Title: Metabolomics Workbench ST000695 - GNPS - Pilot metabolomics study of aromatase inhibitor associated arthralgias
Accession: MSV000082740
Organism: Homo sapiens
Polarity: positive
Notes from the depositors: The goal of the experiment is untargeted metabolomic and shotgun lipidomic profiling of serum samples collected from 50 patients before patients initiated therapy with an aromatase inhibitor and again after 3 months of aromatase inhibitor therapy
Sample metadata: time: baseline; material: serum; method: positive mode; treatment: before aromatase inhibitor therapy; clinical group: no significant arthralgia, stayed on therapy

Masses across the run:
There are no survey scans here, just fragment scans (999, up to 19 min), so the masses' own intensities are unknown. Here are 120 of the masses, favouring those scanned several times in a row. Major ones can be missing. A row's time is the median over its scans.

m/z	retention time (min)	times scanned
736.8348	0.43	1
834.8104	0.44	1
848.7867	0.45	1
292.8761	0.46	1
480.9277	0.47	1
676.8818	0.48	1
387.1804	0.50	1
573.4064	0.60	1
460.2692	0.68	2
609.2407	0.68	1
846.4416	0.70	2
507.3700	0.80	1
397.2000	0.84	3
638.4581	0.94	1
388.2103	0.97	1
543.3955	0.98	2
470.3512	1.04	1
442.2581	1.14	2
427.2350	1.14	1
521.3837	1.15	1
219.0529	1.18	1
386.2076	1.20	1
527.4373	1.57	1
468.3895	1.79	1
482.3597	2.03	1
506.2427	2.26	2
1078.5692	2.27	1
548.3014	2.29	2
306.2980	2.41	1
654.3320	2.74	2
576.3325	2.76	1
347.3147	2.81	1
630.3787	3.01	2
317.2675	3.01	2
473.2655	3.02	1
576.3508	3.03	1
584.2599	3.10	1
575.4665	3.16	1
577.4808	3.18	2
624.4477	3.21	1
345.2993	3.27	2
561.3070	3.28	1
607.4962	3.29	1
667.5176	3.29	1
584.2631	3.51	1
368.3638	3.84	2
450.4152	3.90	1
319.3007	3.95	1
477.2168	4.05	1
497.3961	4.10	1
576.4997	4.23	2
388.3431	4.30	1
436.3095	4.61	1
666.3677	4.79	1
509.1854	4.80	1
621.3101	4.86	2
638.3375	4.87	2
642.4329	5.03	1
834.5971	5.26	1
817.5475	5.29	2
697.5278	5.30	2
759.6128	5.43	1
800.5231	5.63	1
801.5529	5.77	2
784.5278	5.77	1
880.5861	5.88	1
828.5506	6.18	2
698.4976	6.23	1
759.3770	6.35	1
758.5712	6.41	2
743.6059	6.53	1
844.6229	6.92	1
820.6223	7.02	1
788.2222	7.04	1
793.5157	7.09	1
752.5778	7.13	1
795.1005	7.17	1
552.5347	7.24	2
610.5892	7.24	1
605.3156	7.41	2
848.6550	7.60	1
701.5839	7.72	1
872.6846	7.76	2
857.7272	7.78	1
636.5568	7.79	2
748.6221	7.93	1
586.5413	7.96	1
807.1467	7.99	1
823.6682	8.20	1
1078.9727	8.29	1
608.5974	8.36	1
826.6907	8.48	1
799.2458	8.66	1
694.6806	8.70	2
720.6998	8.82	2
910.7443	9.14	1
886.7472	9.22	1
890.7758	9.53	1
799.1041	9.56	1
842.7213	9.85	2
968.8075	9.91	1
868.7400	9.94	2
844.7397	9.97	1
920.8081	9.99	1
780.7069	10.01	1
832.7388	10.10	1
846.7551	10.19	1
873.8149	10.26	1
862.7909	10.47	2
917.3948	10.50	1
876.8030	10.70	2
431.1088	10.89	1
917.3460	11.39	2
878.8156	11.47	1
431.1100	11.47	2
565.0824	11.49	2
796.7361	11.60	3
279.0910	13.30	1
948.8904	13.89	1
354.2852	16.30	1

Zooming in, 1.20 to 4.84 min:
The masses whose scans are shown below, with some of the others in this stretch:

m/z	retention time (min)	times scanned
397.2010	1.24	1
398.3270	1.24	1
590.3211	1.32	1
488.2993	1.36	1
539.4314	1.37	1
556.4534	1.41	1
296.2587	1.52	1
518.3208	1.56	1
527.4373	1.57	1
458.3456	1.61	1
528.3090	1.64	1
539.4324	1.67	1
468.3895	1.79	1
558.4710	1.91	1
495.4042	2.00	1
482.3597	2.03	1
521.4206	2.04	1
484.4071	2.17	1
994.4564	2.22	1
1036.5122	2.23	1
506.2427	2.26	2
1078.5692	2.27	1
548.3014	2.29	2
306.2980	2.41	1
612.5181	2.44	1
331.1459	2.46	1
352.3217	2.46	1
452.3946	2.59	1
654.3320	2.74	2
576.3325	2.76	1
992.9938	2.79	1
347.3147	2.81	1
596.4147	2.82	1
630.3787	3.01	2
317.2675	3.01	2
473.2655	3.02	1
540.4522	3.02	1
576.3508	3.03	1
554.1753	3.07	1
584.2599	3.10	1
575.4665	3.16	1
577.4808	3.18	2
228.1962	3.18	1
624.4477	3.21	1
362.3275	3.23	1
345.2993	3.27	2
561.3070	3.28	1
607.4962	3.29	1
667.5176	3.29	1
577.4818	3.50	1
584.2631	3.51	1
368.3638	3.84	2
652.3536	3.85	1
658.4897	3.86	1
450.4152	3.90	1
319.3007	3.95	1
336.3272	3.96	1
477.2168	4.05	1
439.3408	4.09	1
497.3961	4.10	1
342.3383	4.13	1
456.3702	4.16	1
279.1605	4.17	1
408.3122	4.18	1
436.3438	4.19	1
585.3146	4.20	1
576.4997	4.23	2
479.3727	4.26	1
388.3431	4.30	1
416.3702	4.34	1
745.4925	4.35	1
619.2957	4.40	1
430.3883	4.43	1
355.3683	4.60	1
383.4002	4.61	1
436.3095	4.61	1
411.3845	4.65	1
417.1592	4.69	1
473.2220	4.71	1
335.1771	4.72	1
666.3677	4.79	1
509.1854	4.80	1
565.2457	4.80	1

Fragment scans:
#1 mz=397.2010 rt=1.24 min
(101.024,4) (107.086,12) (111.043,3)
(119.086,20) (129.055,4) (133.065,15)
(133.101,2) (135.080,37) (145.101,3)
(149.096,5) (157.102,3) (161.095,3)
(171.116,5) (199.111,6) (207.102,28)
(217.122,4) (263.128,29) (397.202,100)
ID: Best ion formula, uncertain: C24H29O5+.
Peak assignments: 397.202 C24H29O5+ (precursor); 263.128 C15H19O4+; 217.122 C14H17O2+; 207.102 C12H15O3+; 171.116 C13H15+; 157.102 C12H13+; 149.096 C10H13O+; 145.101 C11H13+; 135.080 C9H11O+; 133.101 C10H13+; 133.065 C9H9O+; 129.055 C6H9O3+; 119.086 C9H11+; 111.043 C6H7O2+; 107.086 C8H11+; 101.024 C4H5O3+
Candidates for C24H30O6 [M+H-H2O]+, with the chance of each: Dimethyldibenzylidene sorbitol, Cc1ccc(C2OC3COC(c4ccc(C)c(C)c4)OC3C(C(O)CO)O2)cc1C: 0.10; Cc1cc(C)cc(C2OC3COC(c4cc(C)cc(C)c4)OC3C(C(O)CO)O2)c1: 0.03; not listed: 0.87

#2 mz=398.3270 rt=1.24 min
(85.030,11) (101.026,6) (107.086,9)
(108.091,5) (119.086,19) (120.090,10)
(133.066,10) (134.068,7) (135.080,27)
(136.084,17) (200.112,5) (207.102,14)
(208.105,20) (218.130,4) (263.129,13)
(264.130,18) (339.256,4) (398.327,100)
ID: Best ion formula, uncertain: C23H44NO4+.

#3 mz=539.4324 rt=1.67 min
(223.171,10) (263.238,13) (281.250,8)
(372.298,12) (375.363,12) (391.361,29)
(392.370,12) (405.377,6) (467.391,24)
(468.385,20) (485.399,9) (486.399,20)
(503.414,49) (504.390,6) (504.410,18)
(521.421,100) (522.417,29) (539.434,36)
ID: Best ion formula, uncertain: C32H59O6+.
Peak assignments: 539.434 C32H59O6+ (precursor); 521.421 C32H57O5+; 503.414 C32H55O4+; 485.399 C32H53O3+; 467.391 C32H51O2+; 405.377 C27H49O2+; 391.361 C26H47O2+; 375.363 C26H47O+; 281.250 C18H33O2+; 263.238 C18H31O+; 223.171 C14H23O2+
Candidates for C32H58O6 [M+H]+, with the chance of each: 13,20-dioxodotriacontanedioic acid, O=C(O)CCCCCCCCCCCC(=O)CCCCCCC(=O)CCCCCCCCCCCC(=O)O: 0.10; not listed: 0.90

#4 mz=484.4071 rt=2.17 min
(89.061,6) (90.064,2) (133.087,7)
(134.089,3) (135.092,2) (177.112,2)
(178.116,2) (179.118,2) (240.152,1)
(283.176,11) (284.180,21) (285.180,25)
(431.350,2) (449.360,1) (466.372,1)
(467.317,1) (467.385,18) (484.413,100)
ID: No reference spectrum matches. No confident formula. Fragments with one fitting formula: 135.092 C8H11N2+, 133.087 C6H13O3+. Commonly read as 133.087 (polyethylene glycol unit), though other structures fit.

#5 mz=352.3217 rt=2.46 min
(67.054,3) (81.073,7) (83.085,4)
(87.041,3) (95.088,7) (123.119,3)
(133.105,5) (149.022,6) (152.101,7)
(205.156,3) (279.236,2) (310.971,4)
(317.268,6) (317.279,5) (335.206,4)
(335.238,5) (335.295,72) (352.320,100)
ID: Ion formula C22H42NO2+; adduct and structure open.
Peak assignments: 352.320 C22H42NO2+ (precursor); 335.295 C22H39O2+; 83.085 C6H11+

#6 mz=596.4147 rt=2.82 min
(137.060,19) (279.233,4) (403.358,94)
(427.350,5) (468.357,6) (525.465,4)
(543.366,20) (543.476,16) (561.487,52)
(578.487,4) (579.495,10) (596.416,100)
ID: Ion C33H58NO8+, likely [M+NH4]+ of C33H54O8; structure open.
Peak assignments: 596.416 C33H58NO8+ (precursor); 543.366 C33H51O6+; 468.357 C23H50NO8+; 403.358 C27H47O2+; 279.233 C18H31O2+; 137.060 C8H9O2+

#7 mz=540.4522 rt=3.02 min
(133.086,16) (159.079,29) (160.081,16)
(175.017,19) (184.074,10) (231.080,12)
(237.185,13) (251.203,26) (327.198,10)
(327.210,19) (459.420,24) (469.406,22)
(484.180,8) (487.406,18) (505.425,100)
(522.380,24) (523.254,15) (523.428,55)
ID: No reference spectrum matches. No confident formula. Mass differences fit NH3 to 523.428.

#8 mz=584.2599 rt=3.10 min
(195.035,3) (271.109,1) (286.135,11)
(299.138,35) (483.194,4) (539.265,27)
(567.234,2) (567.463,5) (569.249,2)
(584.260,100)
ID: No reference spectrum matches. No confident formula.

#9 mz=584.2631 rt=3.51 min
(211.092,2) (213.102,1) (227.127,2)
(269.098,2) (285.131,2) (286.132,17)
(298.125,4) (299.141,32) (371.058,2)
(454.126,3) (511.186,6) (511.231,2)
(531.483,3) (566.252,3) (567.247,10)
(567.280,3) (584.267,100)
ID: Ion C28H35FN7O6+; neutral C28H34FN7O6, RDBE 15; structure open.
Peak assignments: 584.267 C28H35FN7O6+ (precursor); 566.252 C28H33FN7O5+; 511.231 C25H31N6O6+; 511.186 C25H26FN5O6+•; 454.126 C20H17FN7O5+

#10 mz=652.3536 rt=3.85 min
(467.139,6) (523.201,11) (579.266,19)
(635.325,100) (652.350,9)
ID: Best ion formula, uncertain: C34H56NO7P2+.
Peak assignments: 652.350 C34H56NO7P2+ (precursor); 635.325 C34H53O7P2+; 579.266 C30H45O7P2+; 523.201 C26H37O7P2+; 467.139 C22H29O7P2+

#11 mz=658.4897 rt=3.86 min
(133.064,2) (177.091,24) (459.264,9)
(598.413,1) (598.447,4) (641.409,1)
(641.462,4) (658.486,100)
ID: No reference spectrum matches. No confident formula. Mass differences fit NH3 to 641.462.

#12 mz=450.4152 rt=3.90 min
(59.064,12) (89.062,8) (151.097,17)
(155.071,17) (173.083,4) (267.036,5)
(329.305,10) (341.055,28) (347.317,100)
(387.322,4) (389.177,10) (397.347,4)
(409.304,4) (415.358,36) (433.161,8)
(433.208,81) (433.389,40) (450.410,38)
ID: Ion C25H56NO5+, likely [M+NH4]+ of C25H52O5; structure open.

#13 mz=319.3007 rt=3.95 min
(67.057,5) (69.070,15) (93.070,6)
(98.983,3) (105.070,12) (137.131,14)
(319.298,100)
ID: Best ion formula, uncertain: C22H39O+. Another ion of the same compound would help confirm this.
Peak assignments: 319.298 C22H39O+ (precursor); 105.070 C8H9+; 93.070 C7H9+; 69.070 C5H9+

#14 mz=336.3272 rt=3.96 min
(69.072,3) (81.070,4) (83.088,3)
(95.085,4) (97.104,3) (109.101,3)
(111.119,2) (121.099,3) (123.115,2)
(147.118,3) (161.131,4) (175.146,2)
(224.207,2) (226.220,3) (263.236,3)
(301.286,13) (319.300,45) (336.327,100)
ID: Best ion formula, uncertain: C22H42NO+.
Peak assignments: 336.327 C22H42NO+ (precursor); 319.300 C22H39O+; 263.236 C18H31O+; 147.118 C11H15+; 109.101 C8H13+; 95.085 C7H11+; 81.070 C6H9+

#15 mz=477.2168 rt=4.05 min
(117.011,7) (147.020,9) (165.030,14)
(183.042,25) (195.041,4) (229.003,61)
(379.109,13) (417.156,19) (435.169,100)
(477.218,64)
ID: Best ion formula, uncertain: C22H39O7P2+. Likely class: Benzene and substituted derivatives.
Peak assignments: 477.218 C22H39O7P2+ (precursor); 435.169 C19H33O7P2+; 379.109 C15H25O7P2+; 229.003 C5H11O6P2+; 147.020 C5H8O3P+

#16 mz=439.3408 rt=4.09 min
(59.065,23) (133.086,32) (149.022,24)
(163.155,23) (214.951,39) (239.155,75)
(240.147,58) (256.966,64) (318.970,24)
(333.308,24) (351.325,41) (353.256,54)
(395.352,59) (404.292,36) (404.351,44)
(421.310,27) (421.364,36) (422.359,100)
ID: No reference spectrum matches. No confident formula. Mass differences fit CO2 to 395.352. Fragments with one fitting formula: 163.155 C6H19N4O+.

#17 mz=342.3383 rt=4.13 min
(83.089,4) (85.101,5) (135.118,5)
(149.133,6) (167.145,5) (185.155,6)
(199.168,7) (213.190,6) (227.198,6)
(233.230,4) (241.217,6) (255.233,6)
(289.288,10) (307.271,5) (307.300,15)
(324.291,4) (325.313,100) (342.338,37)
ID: Best ion formula, uncertain: C21H44NO2+.
Peak assignments: 342.338 C21H44NO2+ (precursor); 325.313 C21H41O2+; 307.300 C21H39O+; 289.288 C21H37+; 255.233 C16H31O2+; 241.217 C15H29O2+; 199.168 C12H23O2+; 167.145 C11H19O+; 149.133 C11H17+; 135.118 C10H15+; 85.101 C6H13+

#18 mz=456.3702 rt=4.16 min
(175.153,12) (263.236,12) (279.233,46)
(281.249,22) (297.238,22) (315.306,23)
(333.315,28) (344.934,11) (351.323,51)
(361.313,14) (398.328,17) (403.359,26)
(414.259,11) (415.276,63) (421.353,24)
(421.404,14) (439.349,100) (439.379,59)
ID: Best ion formula, uncertain: C26H50NO5+. This scan alone may not settle the call.

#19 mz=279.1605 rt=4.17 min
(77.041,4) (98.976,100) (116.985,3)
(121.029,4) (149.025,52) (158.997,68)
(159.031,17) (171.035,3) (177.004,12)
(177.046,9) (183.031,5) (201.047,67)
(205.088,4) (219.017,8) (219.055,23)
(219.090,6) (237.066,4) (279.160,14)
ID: Best ion formula, uncertain: C16H23O4+. Possibly formed in the source. Much of the strong signal is not assigned to this ion.

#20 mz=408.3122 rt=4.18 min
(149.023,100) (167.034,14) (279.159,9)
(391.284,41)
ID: Ion C24H42NO4+, likely [M+NH4]+ of C24H38O4; structure open. Likely class: Benzene and substituted derivatives.
Peak assignments: 391.284 C24H39O4+; 279.159 C16H23O4+; 167.034 C8H7O4+; 149.023 C8H5O3+
Candidates for C24H38O4 [M+NH4]+, with the chance of each: Bis(2-ethylhexyl) terephthalate, CCCCC(CC)COC(=O)c1ccc(C(=O)OCC(CC)CCCC)cc1: 0.43; bis(2-ethylhexyl) benzene-1,3-dicarboxylate, CCCCC(CC)COC(=O)c1cccc(C(=O)OCC(CC)CCCC)c1: 0.05; not listed: 0.52

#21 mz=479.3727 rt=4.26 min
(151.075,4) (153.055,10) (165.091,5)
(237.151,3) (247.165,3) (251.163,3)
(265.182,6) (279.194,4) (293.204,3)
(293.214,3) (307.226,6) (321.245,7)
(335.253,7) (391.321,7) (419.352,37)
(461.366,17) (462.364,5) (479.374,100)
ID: Ion formula C29H51O5+; adduct and structure open.
Peak assignments: 479.374 C29H51O5+ (precursor); 461.366 C29H49O4+; 419.352 C27H47O3+; 391.321 C25H43O3+; 321.245 C20H33O3+; 307.226 C19H31O3+; 293.214 C18H29O3+; 265.182 C16H25O3+; 251.163 C15H23O3+; 165.091 C10H13O2+; 153.055 C8H9O3+; 151.075 C9H11O2+

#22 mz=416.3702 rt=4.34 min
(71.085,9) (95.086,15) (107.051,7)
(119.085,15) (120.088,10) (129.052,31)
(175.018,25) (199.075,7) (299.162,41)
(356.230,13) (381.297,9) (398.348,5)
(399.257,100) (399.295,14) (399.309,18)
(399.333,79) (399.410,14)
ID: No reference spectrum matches. No confident formula. Fragments with one fitting formula: 119.085 C9H11+, 95.086 C7H11+, 71.085 C5H11+.

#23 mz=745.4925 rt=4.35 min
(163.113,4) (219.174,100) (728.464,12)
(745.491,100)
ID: Tentatively CC(C)(C)c1cc(Cn2c(=O)n(Cc3cc(C(C)(C)C)c(O)c(C(C)(C)C)c3)c(=O)n(Cc3cc(C(C)(C)C)c(O)c(C(C)(C)C)c3)c2=O)ccc1O (C44H61N3O6, [M+NH4]+). Likely class: Benzene and substituted derivatives.
Peak assignments: 745.491 C44H65N4O6+ (precursor); 728.464 C44H62N3O6+; 219.174 C15H23O+; 163.113 C11H15O+
Candidates for C44H61N3O6 [M+NH4]+, with the chance of each: CC(C)(C)c1cc(Cn2c(=O)n(Cc3cc(C(C)(C)C)c(O)c(C(C)(C)C)c3)c(=O)n(Cc3cc(C(C)(C)C)c(O)c(C(C)(C)C)c3)c2=O)ccc1O: 0.67; not listed: 0.33

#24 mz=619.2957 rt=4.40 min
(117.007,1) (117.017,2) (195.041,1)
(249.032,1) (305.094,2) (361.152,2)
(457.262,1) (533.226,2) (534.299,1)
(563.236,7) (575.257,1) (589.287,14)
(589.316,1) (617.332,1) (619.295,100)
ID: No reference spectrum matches. No confident formula. Mass differences fit CH2O to 589.287, C4H8 to 563.236.

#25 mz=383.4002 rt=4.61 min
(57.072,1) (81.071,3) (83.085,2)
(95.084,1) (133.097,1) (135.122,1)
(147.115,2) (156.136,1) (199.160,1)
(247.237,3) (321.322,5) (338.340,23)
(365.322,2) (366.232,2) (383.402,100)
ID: Best ion formula, uncertain: C24H51N2O+.
Peak assignments: 383.402 C24H51N2O+ (precursor); 338.340 C22H44NO+; 83.085 C6H11+; 81.071 C6H9+
Candidates for C24H50N2O [M+H]+, with the chance of each: N-[3-(dimethylamino)propyl]nonadecanamide, CCCCCCCCCCCCCCCCCCC(=O)NCCCN(C)C: 0.28; N-[2-(dimethylamino)ethyl]icosanamide, CCCCCCCCCCCCCCCCCCCC(=O)NCCN(C)C: 0.06; not listed: 0.66

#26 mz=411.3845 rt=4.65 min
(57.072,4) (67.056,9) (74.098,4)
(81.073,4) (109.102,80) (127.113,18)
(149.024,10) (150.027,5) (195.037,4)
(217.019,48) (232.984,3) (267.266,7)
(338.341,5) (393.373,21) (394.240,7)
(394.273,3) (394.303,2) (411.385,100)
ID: Best ion formula, uncertain: C26H51O3+.
Peak assignments: 411.385 C26H51O3+ (precursor); 393.373 C26H49O2+; 127.113 C8H15O+; 109.102 C8H13+

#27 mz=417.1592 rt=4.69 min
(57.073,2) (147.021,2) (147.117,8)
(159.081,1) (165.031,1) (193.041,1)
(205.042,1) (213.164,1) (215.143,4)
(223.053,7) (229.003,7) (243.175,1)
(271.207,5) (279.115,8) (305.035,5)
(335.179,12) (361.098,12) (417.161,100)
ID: Likely CC(C)(C)c1ccc(OP2OCC3(COP(O)OC3)CO2)c(C(C)(C)C)c1 (C19H30O6P2, [M+H]+). Likely class: Benzene and substituted derivatives.
Peak assignments: 417.161 C19H31O6P2+ (precursor); 361.098 C15H23O6P2+; 335.179 C19H28O3P+; 305.035 C11H15O6P2+; 279.115 C15H20O3P+; 243.175 C17H23O+; 229.003 C5H11O6P2+ (*OP1OCC2(COP(O)OC2)CO1); 223.053 C11H12O3P+; 215.143 C15H19O+; 213.164 C16H21+; 159.081 C11H11O+; 147.117 C11H15+; 147.021 C5H8O3P+
Candidates for C19H30O6P2 [M+H]+, with the chance of each: CC(C)(C)c1ccc(OP2OCC3(COP(O)OC3)CO2)c(C(C)(C)C)c1: 0.79; not listed: 0.21

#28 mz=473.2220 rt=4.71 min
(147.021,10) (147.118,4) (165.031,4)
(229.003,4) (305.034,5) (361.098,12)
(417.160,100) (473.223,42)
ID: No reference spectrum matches. Tentative formulas, best first: C23H39O6P2+ 0.33. Mass differences fit C4H8 to 417.160.

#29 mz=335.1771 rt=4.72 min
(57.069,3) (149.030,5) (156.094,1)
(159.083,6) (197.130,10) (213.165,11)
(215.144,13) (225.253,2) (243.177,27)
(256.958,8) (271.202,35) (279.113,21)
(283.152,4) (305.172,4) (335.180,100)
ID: Best ion formula, uncertain: C19H28O3P+. Possibly formed in the source.

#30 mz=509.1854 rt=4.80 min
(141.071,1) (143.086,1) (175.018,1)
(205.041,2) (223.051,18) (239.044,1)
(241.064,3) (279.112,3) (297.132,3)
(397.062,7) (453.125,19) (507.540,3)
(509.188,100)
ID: Reads as metal adduct ion.

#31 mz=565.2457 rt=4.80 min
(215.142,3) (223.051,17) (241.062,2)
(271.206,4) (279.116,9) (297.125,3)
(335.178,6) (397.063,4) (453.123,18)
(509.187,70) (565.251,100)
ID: Best ion formula, uncertain: C29H43O7P2+.
Peak assignments: 565.251 C29H43O7P2+ (precursor); 509.187 C25H35O7P2+; 453.123 C21H27O7P2+; 397.063 C17H19O7P2+; 271.206 C19H27O+

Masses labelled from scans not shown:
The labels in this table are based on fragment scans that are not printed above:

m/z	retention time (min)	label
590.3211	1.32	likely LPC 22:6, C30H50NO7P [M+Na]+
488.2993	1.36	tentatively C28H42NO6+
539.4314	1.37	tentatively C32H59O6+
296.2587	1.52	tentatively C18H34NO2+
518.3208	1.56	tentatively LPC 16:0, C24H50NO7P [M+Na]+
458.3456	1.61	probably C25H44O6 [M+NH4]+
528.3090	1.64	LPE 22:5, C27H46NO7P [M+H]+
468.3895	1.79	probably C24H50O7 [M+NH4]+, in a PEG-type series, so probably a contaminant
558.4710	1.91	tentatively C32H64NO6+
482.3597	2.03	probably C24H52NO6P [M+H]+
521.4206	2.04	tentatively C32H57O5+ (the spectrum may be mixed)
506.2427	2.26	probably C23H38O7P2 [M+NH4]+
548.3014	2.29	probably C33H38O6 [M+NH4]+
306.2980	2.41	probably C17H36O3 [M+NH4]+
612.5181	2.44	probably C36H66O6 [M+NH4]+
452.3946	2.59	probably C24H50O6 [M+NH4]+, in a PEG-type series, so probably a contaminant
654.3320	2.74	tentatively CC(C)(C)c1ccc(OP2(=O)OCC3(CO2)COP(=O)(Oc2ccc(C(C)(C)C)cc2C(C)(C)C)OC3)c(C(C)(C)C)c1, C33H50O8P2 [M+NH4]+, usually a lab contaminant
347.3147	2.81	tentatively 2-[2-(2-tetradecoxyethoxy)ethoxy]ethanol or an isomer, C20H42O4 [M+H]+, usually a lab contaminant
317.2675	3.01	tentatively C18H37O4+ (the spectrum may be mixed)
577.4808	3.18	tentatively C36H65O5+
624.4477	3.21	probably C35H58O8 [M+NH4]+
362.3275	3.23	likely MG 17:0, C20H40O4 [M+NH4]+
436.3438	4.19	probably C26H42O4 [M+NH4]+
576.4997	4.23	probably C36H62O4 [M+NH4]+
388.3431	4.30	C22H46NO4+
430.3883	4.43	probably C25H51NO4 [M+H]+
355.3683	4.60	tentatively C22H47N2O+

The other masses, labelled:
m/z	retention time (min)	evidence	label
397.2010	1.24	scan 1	tentatively C24H29O5+
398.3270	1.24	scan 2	tentatively C23H44NO4+
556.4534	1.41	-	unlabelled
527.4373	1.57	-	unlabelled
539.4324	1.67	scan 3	tentatively C32H59O6+
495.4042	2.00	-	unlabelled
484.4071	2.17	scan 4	unlabelled
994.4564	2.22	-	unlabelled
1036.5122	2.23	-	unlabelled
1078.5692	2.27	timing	probably [2M+NH4]+ of the molecule that gives 548.3014 (C33H38O6)
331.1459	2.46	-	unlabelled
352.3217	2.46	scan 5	C22H42NO2+
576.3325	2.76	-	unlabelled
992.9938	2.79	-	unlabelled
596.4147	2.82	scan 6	probably C33H54O8 [M+NH4]+
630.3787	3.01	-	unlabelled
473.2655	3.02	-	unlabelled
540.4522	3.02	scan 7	unlabelled
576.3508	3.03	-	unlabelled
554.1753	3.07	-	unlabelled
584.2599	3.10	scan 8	unlabelled
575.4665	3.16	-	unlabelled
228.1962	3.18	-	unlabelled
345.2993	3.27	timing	probably [M+H]+ of the molecule that gives 362.3275 (likely MG 17:0)
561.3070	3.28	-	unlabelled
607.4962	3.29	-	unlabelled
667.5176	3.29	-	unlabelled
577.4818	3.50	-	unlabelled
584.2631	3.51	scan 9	C28H35FN7O6+
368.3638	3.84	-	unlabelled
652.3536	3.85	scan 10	tentatively C34H56NO7P2+
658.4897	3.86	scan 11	unlabelled
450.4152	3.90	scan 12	probably C25H52O5 [M+NH4]+
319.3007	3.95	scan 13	tentatively C22H39O+
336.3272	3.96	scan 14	tentatively C22H42NO+
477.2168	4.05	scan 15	tentatively C22H39O7P2+
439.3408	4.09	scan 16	unlabelled
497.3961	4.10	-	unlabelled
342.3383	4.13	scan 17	tentatively C21H44NO2+
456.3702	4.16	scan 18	tentatively C26H50NO5+
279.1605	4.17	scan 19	tentatively C16H23O4+ (the spectrum may be mixed)
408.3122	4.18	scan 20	probably C24H38O4 [M+NH4]+
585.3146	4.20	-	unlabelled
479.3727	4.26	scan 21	C29H51O5+
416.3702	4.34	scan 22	unlabelled
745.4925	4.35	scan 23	tentatively CC(C)(C)c1cc(Cn2c(=O)n(Cc3cc(C(C)(C)C)c(O)c(C(C)(C)C)c3)c(=O)n(Cc3cc(C(C)(C)C)c(O)c(C(C)(C)C)c3)c2=O)ccc1O, C44H61N3O6 [M+NH4]+, usually a lab contaminant
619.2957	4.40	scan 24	unlabelled
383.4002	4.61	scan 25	tentatively C24H51N2O+
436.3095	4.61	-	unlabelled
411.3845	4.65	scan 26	tentatively C26H51O3+
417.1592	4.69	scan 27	likely CC(C)(C)c1ccc(OP2OCC3(COP(O)OC3)CO2)c(C(C)(C)C)c1, C19H30O6P2 [M+H]+, usually a lab contaminant
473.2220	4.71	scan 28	unlabelled
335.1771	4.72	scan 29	tentatively C19H28O3P+
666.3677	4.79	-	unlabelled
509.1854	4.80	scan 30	probably a metal adduct ion
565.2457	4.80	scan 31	tentatively C29H43O7P2+

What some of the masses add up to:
- At 2.29 min, 2 masses probably come from one molecule, C33H38O6: 548.3014 [M+NH4]+ and 1078.5692 [2M+NH4]+.
- At 3.23 min, 2 masses probably come from one molecule, likely MG 17:0 (C20H40O4): 362.3275 [M+NH4]+ and 345.2993 [M+H]+.